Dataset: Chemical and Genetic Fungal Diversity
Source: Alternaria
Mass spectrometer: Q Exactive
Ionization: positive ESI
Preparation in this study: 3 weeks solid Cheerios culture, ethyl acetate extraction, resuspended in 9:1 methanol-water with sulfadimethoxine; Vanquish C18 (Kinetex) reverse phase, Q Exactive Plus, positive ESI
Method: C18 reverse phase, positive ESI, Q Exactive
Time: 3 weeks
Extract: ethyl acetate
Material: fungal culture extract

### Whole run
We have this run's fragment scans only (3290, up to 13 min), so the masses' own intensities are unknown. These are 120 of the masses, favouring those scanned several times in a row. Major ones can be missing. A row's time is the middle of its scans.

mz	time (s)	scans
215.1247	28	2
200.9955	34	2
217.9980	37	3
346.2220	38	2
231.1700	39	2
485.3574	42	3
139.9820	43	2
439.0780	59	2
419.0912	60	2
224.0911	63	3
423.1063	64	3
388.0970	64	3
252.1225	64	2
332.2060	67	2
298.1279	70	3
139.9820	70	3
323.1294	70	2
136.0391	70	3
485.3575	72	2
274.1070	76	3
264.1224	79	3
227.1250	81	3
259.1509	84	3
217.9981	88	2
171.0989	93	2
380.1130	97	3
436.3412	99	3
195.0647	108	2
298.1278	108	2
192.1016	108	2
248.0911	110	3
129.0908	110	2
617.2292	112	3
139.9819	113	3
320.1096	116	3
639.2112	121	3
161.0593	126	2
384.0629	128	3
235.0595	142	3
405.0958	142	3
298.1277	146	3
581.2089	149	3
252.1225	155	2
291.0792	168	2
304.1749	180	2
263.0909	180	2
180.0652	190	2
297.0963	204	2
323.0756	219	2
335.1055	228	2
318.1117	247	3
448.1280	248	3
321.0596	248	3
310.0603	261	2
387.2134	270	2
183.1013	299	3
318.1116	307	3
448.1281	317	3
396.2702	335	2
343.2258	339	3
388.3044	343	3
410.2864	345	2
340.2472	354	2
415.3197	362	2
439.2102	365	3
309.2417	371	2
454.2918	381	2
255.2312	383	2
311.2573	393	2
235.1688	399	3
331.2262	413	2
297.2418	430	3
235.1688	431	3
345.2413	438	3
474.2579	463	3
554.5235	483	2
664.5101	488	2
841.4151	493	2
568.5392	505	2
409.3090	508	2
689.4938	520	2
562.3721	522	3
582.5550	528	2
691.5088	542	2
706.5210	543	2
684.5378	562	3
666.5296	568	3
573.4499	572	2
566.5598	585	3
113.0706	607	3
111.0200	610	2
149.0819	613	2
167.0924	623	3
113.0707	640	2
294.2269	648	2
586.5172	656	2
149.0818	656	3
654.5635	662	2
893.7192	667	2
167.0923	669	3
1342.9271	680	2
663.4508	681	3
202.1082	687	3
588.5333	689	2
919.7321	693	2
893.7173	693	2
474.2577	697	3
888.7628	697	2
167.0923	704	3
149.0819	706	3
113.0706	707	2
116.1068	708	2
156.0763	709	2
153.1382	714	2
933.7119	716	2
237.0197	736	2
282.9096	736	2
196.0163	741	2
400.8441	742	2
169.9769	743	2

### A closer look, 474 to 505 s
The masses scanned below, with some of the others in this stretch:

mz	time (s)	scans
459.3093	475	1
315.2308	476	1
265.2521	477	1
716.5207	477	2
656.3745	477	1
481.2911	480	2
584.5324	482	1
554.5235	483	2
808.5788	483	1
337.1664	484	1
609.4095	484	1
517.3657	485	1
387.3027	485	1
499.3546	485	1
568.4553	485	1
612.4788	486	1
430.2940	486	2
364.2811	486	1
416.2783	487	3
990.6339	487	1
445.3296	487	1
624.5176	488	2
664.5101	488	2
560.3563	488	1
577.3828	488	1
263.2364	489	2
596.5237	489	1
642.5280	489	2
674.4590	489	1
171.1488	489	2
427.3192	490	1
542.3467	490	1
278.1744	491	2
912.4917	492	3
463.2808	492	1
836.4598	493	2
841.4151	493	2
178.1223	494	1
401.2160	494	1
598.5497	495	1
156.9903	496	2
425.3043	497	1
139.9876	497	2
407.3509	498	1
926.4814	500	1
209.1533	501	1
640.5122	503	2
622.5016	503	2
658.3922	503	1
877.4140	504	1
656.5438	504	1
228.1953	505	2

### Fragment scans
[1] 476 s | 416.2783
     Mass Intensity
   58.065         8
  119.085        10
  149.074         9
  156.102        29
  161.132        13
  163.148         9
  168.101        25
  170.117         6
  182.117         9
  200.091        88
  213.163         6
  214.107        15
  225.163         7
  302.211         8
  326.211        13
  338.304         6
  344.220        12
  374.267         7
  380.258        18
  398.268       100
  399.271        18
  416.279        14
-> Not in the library, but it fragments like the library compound (CCC(C)c1c(O)c(C(=O)C2C3C(C)CC(C)CC3C=CC2C2(C)OC2C)c(O)n1C) offset by -14.0157 = -CH2. (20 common, 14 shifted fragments) That gives C25H37NO4 ([M+H]+). Probably one CH2 fewer (demethylated form or lower homolog); the site is not known. Treat the relationship as a lead only.
Peak assignments:
- 416.279 C25H38NO4+ (precursor)
- 398.268 C25H36NO3+ (loss of H2O)
- 380.258 C25H34NO2+ (loss of 2 H2O)
- 374.267 C23H36NO3+ (loss of C2H2O)
- 344.220 C21H30NO3+ (loss of C4H8O)
- 326.211 C21H28NO2+ (loss of C4H10O2)
- 302.211 C19H28NO2+
- 225.163 C17H21+
- 214.107 C10H16NO4+
- 213.163 C16H21+
- 200.091 C9H14NO4+
- 182.117 C10H16NO2+
- 170.117 C9H16NO2+
- 168.101 C9H14NO2+
- 163.148 C12H19+
- 161.132 C12H17+
- 156.102 C8H14NO2+
- 119.085 C9H11+

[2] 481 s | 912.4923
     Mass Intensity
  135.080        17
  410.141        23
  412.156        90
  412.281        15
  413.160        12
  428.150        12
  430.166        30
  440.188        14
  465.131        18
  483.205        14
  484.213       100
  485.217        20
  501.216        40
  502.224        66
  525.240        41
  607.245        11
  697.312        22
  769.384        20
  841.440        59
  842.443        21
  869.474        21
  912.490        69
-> Low-mass fragments fit 135.080 C9H11O+.

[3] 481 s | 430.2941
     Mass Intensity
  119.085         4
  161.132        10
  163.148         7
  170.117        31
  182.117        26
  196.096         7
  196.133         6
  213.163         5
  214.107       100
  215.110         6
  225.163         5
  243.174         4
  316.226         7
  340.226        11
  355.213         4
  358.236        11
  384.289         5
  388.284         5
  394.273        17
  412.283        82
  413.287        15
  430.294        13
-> C26H39NO4, [M+H]+, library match (level 2). SMILES CCC(C)c1c(O)c(C(=O)C2C3C(C)CC(C)CC3C=CC2C2(C)OC2C)c(O)n1C.
Peak assignments:
- 430.294 C26H40NO4+ (precursor)
- 412.283 C26H38NO3+ (loss of H2O)
- 394.273 C26H36NO2+ (loss of 2 H2O)
- 388.284 C24H38NO3+ (loss of C2H2O)
- 384.289 C25H38NO2+ (loss of CH2O2)
- 358.236 C22H32NO3+ from *C1C=CC2CC(C)CC(C)C2C1C(=O)c1c(O)c(C(C)CC)n(C)c1O
- 340.226 C22H30NO2+ (loss of C4H10O2)
- 316.226 C20H30NO2+
- 243.174 C17H23O+
- 225.163 C17H21+
- 214.107 C10H16NO4+
- 213.163 C16H21+
- 196.133 C11H18NO2+
- 196.096 C10H14NO3+ from *C(=O)c1c(O)c(C(C)CC)n(C)c1O
- 182.117 C10H16NO2+
- 170.117 C9H16NO2+ from *c1c(O)c(C(C)CC)n(C)c1O
- 163.148 C12H19+
- 161.132 C12H17+
- 119.085 C9H11+

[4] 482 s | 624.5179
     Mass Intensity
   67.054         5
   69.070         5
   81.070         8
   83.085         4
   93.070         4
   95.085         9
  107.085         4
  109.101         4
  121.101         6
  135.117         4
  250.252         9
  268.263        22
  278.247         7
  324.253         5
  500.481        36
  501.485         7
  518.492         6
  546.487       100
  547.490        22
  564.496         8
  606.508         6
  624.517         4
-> Ion formula C37H70NO6+; adduct and structure open. Estimated probability 0.93.
Peak assignments:
- 624.517 C37H70NO6+ (precursor)
- 606.508 C37H68NO5+ (loss of H2O)
- 564.496 C35H66NO4+ (loss of C2H4O2)
- 546.487 C35H64NO3+ (loss of C2H6O3)
- 518.492 C34H64NO2+
- 500.481 C34H62NO+
- 324.253 C19H34NO3+
- 278.247 C18H32NO+
- 268.263 C17H34NO+
- 250.252 C17H32N+
- 135.117 C10H15+
- 109.101 C8H13+
- 95.085 C7H11+
- 81.070 C6H9+
- 69.070 C5H9+
- 67.054 C5H7+

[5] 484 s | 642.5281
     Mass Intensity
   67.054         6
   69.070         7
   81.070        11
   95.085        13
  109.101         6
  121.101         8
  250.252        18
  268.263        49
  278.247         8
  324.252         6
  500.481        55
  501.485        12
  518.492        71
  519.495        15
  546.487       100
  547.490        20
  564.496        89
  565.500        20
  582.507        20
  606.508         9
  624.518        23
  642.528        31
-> Tentative composition C37H72NO7+. Estimated probability 0.81.
Peak assignments:
- 642.528 C37H72NO7+ (precursor)
- 624.518 C37H70NO6+ (loss of H2O)
- 606.508 C37H68NO5+ (loss of 2 H2O)
- 582.507 C35H68NO5+ (loss of C2H4O2)
- 564.496 C35H66NO4+ (loss of C2H6O3)
- 546.487 C35H64NO3+
- 518.492 C34H64NO2+
- 500.481 C34H62NO+
- 324.252 C19H34NO3+
- 278.247 C18H32NO+
- 268.263 C17H34NO+
- 250.252 C17H32N+
- 109.101 C8H13+
- 95.085 C7H11+
- 81.070 C6H9+
- 69.070 C5H9+
- 67.054 C5H7+

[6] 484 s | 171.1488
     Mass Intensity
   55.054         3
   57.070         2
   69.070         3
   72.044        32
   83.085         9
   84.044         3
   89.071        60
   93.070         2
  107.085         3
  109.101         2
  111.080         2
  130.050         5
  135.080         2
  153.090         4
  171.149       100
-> Ion C9H19N2O+, likely [M+H]+ of C9H18N2O; structure open. Estimated probability 0.93.
Peak assignments:
- 171.149 C9H19N2O+ (precursor)
- 109.101 C8H13+ (loss of CH6N2O)
- 107.085 C8H11+
- 89.071 C3H9N2O+ (loss of C6H10)
- 84.044 C4H6NO+ (loss of C5H13N)
- 83.085 C6H11+ (loss of C3H8N2O)
- 72.044 C3H6NO+ (loss of C6H13N)
- 69.070 C5H9+
- 55.054 C4H7+
Ranked candidates for C9H18N2O [M+H]+:
- 3-Cyclohexyl-1,1-dimethylurea, CN(C)C(=O)NC1CCCCC1 14%
- none of these 86%

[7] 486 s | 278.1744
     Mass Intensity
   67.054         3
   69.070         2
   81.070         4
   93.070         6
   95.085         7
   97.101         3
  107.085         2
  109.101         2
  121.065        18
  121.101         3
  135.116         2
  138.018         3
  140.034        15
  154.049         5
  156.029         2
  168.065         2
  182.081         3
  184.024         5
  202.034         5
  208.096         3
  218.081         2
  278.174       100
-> Ion C16H24NO3+, likely [M+H]+ of C16H23NO3; structure open. Estimated probability 0.98.
Peak assignments:
- 278.174 C16H24NO3+ (precursor)
- 208.096 C11H14NO3+ (loss of C5H10)
- 182.081 C9H12NO3+ (loss of C7H12)
- 168.065 C8H10NO3+
- 154.049 C7H8NO3+
- 140.034 C6H6NO3+
- 138.018 C6H4NO3+
- 135.116 C10H15+
- 121.065 C8H9O+
- 109.101 C8H13+
- 107.085 C8H11+
- 97.101 C7H13+
- 95.085 C7H11+
- 93.070 C7H9+
- 81.070 C6H9+
- 69.070 C5H9+
- 67.054 C5H7+
Ranked candidates for C16H23NO3 [M+H]+:
- Cordypyridone B, C=CC1(C)CC(C)CC(C)C1c1c(O)ccn(O)c1=O 9%
- CC1CC(C)C2c3c(ccn(O)c3=O)OC(C)C2(C)C1 6%
- Asperpyridone A, COn1ccc2c(c1=O)C1C(C)CC(C)CC1C(C)O2 3%
- none of these 82%

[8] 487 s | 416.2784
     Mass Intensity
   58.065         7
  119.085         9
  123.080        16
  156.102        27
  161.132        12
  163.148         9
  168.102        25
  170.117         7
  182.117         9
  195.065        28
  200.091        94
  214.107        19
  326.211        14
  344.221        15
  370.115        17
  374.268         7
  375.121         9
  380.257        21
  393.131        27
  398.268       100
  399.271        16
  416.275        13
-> Level 3: related to the [M+H]+ ion of a known compound, CCC(C)c1c(O)c(C(=O)C2C3C(C)CC(C)CC3C=CC2C2(C)OC2C)c(O)n1C, with -CH2 (-14.0157 Da). 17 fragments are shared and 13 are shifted. Likely C25H37NO4, observed as [M+H]+. The formula is firmer than the structure.
Peak assignments:
- 416.275 C25H38NO4+ (precursor)
- 398.268 C25H36NO3+ (loss of H2O)
- 380.257 C25H34NO2+ (loss of 2 H2O)
- 374.268 C23H36NO3+ (loss of C2H2O)
- 344.221 C21H30NO3+ (loss of C4H8O)
- 326.211 C21H28NO2+ (loss of C4H10O2)
- 214.107 C10H16NO4+
- 200.091 C9H14NO4+
- 182.117 C10H16NO2+
- 170.117 C9H16NO2+
- 168.102 C9H14NO2+
- 163.148 C12H19+
- 161.132 C12H17+
- 156.102 C8H14NO2+
- 119.085 C9H11+

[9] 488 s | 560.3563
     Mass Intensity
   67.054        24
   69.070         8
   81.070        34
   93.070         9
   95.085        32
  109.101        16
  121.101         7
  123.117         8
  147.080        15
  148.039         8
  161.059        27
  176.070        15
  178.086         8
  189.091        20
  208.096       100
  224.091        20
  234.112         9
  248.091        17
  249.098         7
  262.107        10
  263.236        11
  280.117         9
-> Ion formula C32H50NO7+; adduct and structure open. Estimated probability 0.93.
Peak assignments:
- 280.117 C14H18NO5+
- 263.236 C18H31O+
- 262.107 C14H16NO4+
- 248.091 C13H14NO4+
- 234.112 C13H16NO3+
- 224.091 C11H14NO4+
- 208.096 C11H14NO3+
- 189.091 C12H13O2+
- 178.086 C10H12NO2+
- 176.070 C10H10NO2+
- 161.059 C10H9O2+
- 148.039 C8H6NO2+
- 147.080 C10H11O+
- 123.117 C9H15+
- 109.101 C8H13+
- 95.085 C7H11+
- 93.070 C7H9+
- 81.070 C6H9+
- 69.070 C5H9+
- 67.054 C5H7+

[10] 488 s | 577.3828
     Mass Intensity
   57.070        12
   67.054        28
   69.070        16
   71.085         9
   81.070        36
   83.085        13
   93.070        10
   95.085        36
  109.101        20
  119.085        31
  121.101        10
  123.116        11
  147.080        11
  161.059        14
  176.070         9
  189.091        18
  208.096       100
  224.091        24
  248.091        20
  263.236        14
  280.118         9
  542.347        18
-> Ion C32H53N2O7+, likely [M+NH4]+ of C32H49NO7; structure open. Estimated probability 0.92.
Peak assignments:
- 542.347 C32H48NO6+ (loss of H2O + NH3)
- 280.118 C14H18NO5+
- 263.236 C18H31O+
- 248.091 C13H14NO4+
- 224.091 C11H14NO4+
- 208.096 C11H14NO3+
- 189.091 C12H13O2+
- 176.070 C10H10NO2+
- 161.059 C10H9O2+
- 147.080 C10H11O+
- 123.116 C9H15+
- 119.085 C9H11+
- 109.101 C8H13+
- 95.085 C7H11+
- 93.070 C7H9+
- 83.085 C6H11+
- 81.070 C6H9+
- 71.085 C5H11+
- 69.070 C5H9+
- 67.054 C5H7+
- 57.070 C4H9+

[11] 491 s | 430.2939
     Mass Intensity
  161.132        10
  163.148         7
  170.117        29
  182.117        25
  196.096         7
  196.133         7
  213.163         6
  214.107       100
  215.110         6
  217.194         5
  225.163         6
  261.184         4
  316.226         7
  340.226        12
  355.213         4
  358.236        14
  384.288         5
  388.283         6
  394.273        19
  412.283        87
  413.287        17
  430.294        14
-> Level 2: C26H39NO4 | [M+H]+ | CCC(C)c1c(O)c(C(=O)C2C3C(C)CC(C)CC3C=CC2C2(C)OC2C)c(O)n1C.
Peak assignments:
- 430.294 C26H40NO4+ (precursor)
- 412.283 C26H38NO3+ (loss of H2O)
- 394.273 C26H36NO2+ (loss of 2 H2O)
- 388.283 C24H38NO3+ (loss of C2H2O)
- 384.288 C25H38NO2+ (loss of CH2O2)
- 358.236 C22H32NO3+ from *C1C=CC2CC(C)CC(C)C2C1C(=O)c1c(O)c(C(C)CC)n(C)c1O
- 340.226 C22H30NO2+ (loss of C4H10O2)
- 316.226 C20H30NO2+
- 261.184 C17H25O2+ from *C(=O)C1C2C(C)CC(C)CC2C=CC1C1(C)OC1C
- 225.163 C17H21+
- 217.194 C16H25+
- 214.107 C10H16NO4+
- 213.163 C16H21+
- 196.133 C11H18NO2+
- 196.096 C10H14NO3+ from *C(=O)c1c(O)c(C(C)CC)n(C)c1O
- 182.117 C10H16NO2+
- 170.117 C9H16NO2+ from *c1c(O)c(C(C)CC)n(C)c1O
- 163.148 C12H19+
- 161.132 C12H17+

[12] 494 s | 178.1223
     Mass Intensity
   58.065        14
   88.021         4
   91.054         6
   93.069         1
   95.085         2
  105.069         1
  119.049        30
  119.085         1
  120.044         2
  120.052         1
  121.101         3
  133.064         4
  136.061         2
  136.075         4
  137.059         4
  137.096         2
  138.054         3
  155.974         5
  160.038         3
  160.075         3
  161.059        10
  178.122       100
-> Ion formula C11H16NO+; adduct and structure open. Estimated probability 0.96.
Peak assignments:
- 178.122 C11H16NO+ (precursor)
- 137.096 C9H13O+ (loss of C2H3N)
- 136.075 C8H10NO+ (loss of C3H6)
- 133.064 C9H9O+ (loss of C2H7N)
- 120.044 C7H6NO+ (loss of C4H10)
- 119.085 C9H11+ (loss of C2H5NO)
- 119.049 C8H7O+ (loss of C3H9N)
- 105.069 C8H9+ (loss of C3H7NO)
- 95.085 C7H11+ (loss of C4H5NO)
- 93.069 C7H9+ (loss of C4H7NO)
- 91.054 C7H7+ (loss of C4H9NO)
- 58.065 C3H8N+
Ranked candidates for C11H16NO [M]+:
- (2-formylphenyl)methyl-trimethylazanium, C[N+](C)(C)Cc1ccccc1C=O 25%
- trimethyl(phenacyl)azanium, C[N+](C)(C)CC(=O)c1ccccc1 4%
- (3-formylphenyl)methyl-trimethylazanium, C[N+](C)(C)Cc1cccc(C=O)c1 3%
- none of these 68%

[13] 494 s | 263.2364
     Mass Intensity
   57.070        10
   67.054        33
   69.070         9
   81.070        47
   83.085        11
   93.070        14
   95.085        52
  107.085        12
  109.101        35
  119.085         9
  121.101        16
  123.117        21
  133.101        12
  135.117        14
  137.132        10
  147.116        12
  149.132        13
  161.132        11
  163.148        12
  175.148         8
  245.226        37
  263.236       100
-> Ion formula C18H31O+; adduct and structure open. Estimated probability 1.00.
Peak assignments:
- 263.236 C18H31O+ (precursor)
- 245.226 C18H29+ (loss of H2O)
- 175.148 C13H19+ (loss of C5H12O)
- 163.148 C12H19+
- 161.132 C12H17+
- 149.132 C11H17+
- 147.116 C11H15+
- 137.132 C10H17+
- 135.117 C10H15+
- 133.101 C10H13+
- 123.117 C9H15+
- 119.085 C9H11+
- 109.101 C8H13+
- 107.085 C8H11+
- 95.085 C7H11+
- 93.070 C7H9+
- 83.085 C6H11+
- 81.070 C6H9+
- 69.070 C5H9+
- 67.054 C5H7+
- 57.070 C4H9+

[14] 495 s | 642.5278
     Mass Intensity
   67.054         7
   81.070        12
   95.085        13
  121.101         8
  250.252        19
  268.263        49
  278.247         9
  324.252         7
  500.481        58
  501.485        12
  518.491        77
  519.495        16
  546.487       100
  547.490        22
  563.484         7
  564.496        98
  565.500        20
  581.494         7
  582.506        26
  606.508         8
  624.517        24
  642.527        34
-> Tentative composition C37H72NO7+. Estimated probability 0.81.
Peak assignments:
- 642.527 C37H72NO7+ (precursor)
- 624.517 C37H70NO6+ (loss of H2O)
- 606.508 C37H68NO5+ (loss of 2 H2O)
- 582.506 C35H68NO5+ (loss of C2H4O2)
- 564.496 C35H66NO4+ (loss of C2H6O3)
- 546.487 C35H64NO3+
- 518.491 C34H64NO2+
- 500.481 C34H62NO+
- 324.252 C19H34NO3+
- 278.247 C18H32NO+
- 268.263 C17H34NO+
- 250.252 C17H32N+
- 95.085 C7H11+
- 81.070 C6H9+
- 67.054 C5H7+

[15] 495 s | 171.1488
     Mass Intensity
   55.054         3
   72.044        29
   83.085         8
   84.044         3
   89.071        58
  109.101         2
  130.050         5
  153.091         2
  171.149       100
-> Ion C9H19N2O+, likely [M+H]+ of C9H18N2O; structure open. Estimated probability 0.93.
Peak assignments:
- 171.149 C9H19N2O+ (precursor)
- 89.071 C3H9N2O+ (loss of C6H10)
- 84.044 C4H6NO+ (loss of C5H13N)
- 83.085 C6H11+ (loss of C3H8N2O)
- 72.044 C3H6NO+ (loss of C6H13N)
- 55.054 C4H7+
Ranked candidates for C9H18N2O [M+H]+:
- 3-Cyclohexyl-1,1-dimethylurea, CN(C)C(=O)NC1CCCCC1 14%
- none of these 86%

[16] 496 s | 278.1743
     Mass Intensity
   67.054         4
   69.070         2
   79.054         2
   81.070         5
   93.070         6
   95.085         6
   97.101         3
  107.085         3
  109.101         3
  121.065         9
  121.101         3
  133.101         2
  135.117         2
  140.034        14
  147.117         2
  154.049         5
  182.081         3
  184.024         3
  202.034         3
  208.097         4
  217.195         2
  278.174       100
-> Ion C16H24NO3+, likely [M+H]+ of C16H23NO3; structure open. Estimated probability 0.98.
Peak assignments:
- 278.174 C16H24NO3+ (precursor)
- 208.097 C11H14NO3+ (loss of C5H10)
- 182.081 C9H12NO3+ (loss of C7H12)
- 154.049 C7H8NO3+
- 147.117 C11H15+
- 140.034 C6H6NO3+
- 135.117 C10H15+
- 133.101 C10H13+
- 121.065 C8H9O+
- 109.101 C8H13+
- 107.085 C8H11+
- 97.101 C7H13+
- 95.085 C7H11+
- 93.070 C7H9+
- 81.070 C6H9+
- 79.054 C6H7+
- 69.070 C5H9+
- 67.054 C5H7+
Ranked candidates for C16H23NO3 [M+H]+:
- Cordypyridone B, C=CC1(C)CC(C)CC(C)C1c1c(O)ccn(O)c1=O 9%
- CC1CC(C)C2c3c(ccn(O)c3=O)OC(C)C2(C)C1 6%
- Asperpyridone A, COn1ccc2c(c1=O)C1C(C)CC(C)CC1C(C)O2 3%
- none of these 82%

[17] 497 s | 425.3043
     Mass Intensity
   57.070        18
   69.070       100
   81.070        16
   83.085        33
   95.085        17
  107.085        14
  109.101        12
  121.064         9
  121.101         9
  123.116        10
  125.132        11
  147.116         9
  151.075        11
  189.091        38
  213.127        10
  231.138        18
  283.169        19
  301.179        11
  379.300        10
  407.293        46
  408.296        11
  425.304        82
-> Ion formula C28H41O3+; adduct and structure open. Estimated probability 1.00.
Peak assignments:
- 425.304 C28H41O3+ (precursor)
- 407.293 C28H39O2+ (loss of H2O)
- 379.300 C27H39O+ (loss of CH2O2)
- 301.179 C19H25O3+
- 283.169 C19H23O2+
- 231.138 C15H19O2+
- 213.127 C15H17O+
- 189.091 C12H13O2+
- 151.075 C9H11O2+
- 147.116 C11H15+
- 125.132 C9H17+
- 123.116 C9H15+
- 121.064 C8H9O+
- 109.101 C8H13+
- 107.085 C8H11+
- 95.085 C7H11+
- 83.085 C6H11+
- 81.070 C6H9+
- 69.070 C5H9+
- 57.070 C4H9+

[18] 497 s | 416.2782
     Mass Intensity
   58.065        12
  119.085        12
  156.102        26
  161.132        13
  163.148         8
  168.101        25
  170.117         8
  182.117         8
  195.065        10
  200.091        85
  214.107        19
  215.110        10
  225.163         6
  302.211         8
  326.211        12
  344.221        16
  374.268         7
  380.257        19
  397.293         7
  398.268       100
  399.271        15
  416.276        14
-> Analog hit: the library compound | CCC(C)c1c(O)c(C(=O)C2C3C(C)CC(C)CC3C=CC2C2(C)OC2C)c(O)n1C | [M+H]+ | delta -14.0157 | -CH2. (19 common, 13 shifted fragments) Formula C25H37NO4, [M+H]+. Probably one CH2 fewer (demethylated form or lower homolog); the site is not known. The formula is firmer than the structure.
Peak assignments:
- 416.276 C25H38NO4+ (precursor)
- 398.268 C25H36NO3+ (loss of H2O)
- 380.257 C25H34NO2+ (loss of 2 H2O)
- 374.268 C23H36NO3+ (loss of C2H2O)
- 344.221 C21H30NO3+ (loss of C4H8O)
- 326.211 C21H28NO2+ (loss of C4H10O2)
- 302.211 C19H28NO2+
- 225.163 C17H21+
- 214.107 C10H16NO4+
- 200.091 C9H14NO4+
- 182.117 C10H16NO2+
- 170.117 C9H16NO2+
- 168.101 C9H14NO2+
- 163.148 C12H19+
- 161.132 C12H17+
- 156.102 C8H14NO2+
- 119.085 C9H11+

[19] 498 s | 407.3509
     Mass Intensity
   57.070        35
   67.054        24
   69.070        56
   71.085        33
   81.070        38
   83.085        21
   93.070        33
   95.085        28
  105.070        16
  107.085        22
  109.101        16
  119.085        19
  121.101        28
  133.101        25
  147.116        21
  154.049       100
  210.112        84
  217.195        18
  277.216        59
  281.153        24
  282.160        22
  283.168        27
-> Low-mass fragments fit 154.049 C7H8NO3+, 147.116 C11H15+, 133.101 C10H13+, 119.085 C9H11+, 109.101 C8H13+, 107.085 C8H11+, 105.070 C8H9+, 95.085 C7H11+, 93.070 C7H9+, 83.085 C6H11+, 81.070 C6H9+, 71.085 C5H11+, 69.070 C5H9+, 67.054 C5H7+, 57.070 C4H9+.

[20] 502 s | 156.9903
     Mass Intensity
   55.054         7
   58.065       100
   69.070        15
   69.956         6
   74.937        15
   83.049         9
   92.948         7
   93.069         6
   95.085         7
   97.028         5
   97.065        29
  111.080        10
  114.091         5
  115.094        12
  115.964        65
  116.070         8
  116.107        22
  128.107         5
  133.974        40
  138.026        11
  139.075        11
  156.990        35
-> No confident match or formula.

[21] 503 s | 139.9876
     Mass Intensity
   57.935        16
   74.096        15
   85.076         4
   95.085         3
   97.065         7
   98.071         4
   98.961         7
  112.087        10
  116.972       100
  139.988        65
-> Unknown.

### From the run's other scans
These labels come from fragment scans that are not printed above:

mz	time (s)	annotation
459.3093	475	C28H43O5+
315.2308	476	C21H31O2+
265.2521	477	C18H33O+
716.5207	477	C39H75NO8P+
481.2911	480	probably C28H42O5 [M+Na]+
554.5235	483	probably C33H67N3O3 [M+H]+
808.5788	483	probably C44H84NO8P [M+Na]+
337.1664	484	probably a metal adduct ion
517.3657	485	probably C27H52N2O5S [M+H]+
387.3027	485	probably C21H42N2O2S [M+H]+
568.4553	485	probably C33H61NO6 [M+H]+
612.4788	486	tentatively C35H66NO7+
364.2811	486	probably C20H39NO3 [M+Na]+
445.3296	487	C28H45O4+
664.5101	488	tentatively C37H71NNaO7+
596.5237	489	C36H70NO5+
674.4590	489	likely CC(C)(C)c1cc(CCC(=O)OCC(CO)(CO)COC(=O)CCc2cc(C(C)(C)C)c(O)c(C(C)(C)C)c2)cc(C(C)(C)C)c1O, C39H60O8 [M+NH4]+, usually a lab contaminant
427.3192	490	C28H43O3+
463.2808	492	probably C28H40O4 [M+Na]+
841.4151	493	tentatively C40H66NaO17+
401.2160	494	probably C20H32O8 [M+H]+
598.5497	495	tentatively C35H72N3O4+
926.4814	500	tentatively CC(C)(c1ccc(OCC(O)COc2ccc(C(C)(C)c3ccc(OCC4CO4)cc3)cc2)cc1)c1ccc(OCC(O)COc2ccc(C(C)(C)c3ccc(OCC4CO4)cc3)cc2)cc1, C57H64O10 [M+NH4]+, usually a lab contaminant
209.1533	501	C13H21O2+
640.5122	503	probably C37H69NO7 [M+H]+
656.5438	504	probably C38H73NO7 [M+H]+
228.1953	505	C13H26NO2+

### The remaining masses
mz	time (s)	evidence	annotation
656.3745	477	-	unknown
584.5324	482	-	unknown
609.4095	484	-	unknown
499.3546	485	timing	probably [M+H-H2O]+ of the molecule that gives 517.3657 (C27H52N2O5S)
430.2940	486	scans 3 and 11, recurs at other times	putatively CCC(C)c1c(O)c(C(=O)C2C3C(C)CC(C)CC3C=CC2C2(C)OC2C)c(O)n1C, C26H39NO4 [M+H]+ (perhaps background, or a peak's tail)
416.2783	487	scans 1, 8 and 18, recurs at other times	probably C25H37NO4 [M+H]+ (perhaps background, or a peak's tail)
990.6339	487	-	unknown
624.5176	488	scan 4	C37H70NO6+
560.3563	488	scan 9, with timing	probably [M+H]+ of the molecule that gives 577.3828 (C32H49NO7)
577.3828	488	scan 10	probably C32H49NO7 [M+NH4]+
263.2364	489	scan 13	C18H31O+
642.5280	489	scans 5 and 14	tentatively C37H72NO7+
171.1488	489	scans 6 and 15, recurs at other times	probably C9H18N2O [M+H]+ (perhaps background, or a peak's tail)
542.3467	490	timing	probably [M+H-H2O]+ of the molecule that gives 577.3828 (C32H49NO7)
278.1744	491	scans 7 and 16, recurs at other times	probably C16H23NO3 [M+H]+ (perhaps background, or a peak's tail)
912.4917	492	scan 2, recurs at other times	unknown (perhaps background, or a peak's tail)
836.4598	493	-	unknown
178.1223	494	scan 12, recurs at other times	C11H16NO+ (perhaps background, or a peak's tail)
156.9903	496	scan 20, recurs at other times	unknown (perhaps background, or a peak's tail)
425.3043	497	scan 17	C28H41O3+
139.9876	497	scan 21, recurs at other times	unknown (perhaps background, or a peak's tail)
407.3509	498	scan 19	unknown
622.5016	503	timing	probably [M+H-H2O]+ of the molecule that gives 640.5122 (C37H69NO7)
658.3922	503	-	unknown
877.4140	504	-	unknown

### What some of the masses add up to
- At 485 s, 2 masses probably come from one molecule, C27H52N2O5S: 517.3657 [M+H]+ and 499.3546 [M+H-H2O]+.
- At 488 s, 3 masses probably come from one molecule, C32H49NO7: 577.3828 [M+NH4]+, 560.3563 [M+H]+ and 542.3467 [M+H-H2O]+.
- At 503 s, 2 masses probably come from one molecule, C37H69NO7: 640.5122 [M+H]+ and 622.5016 [M+H-H2O]+.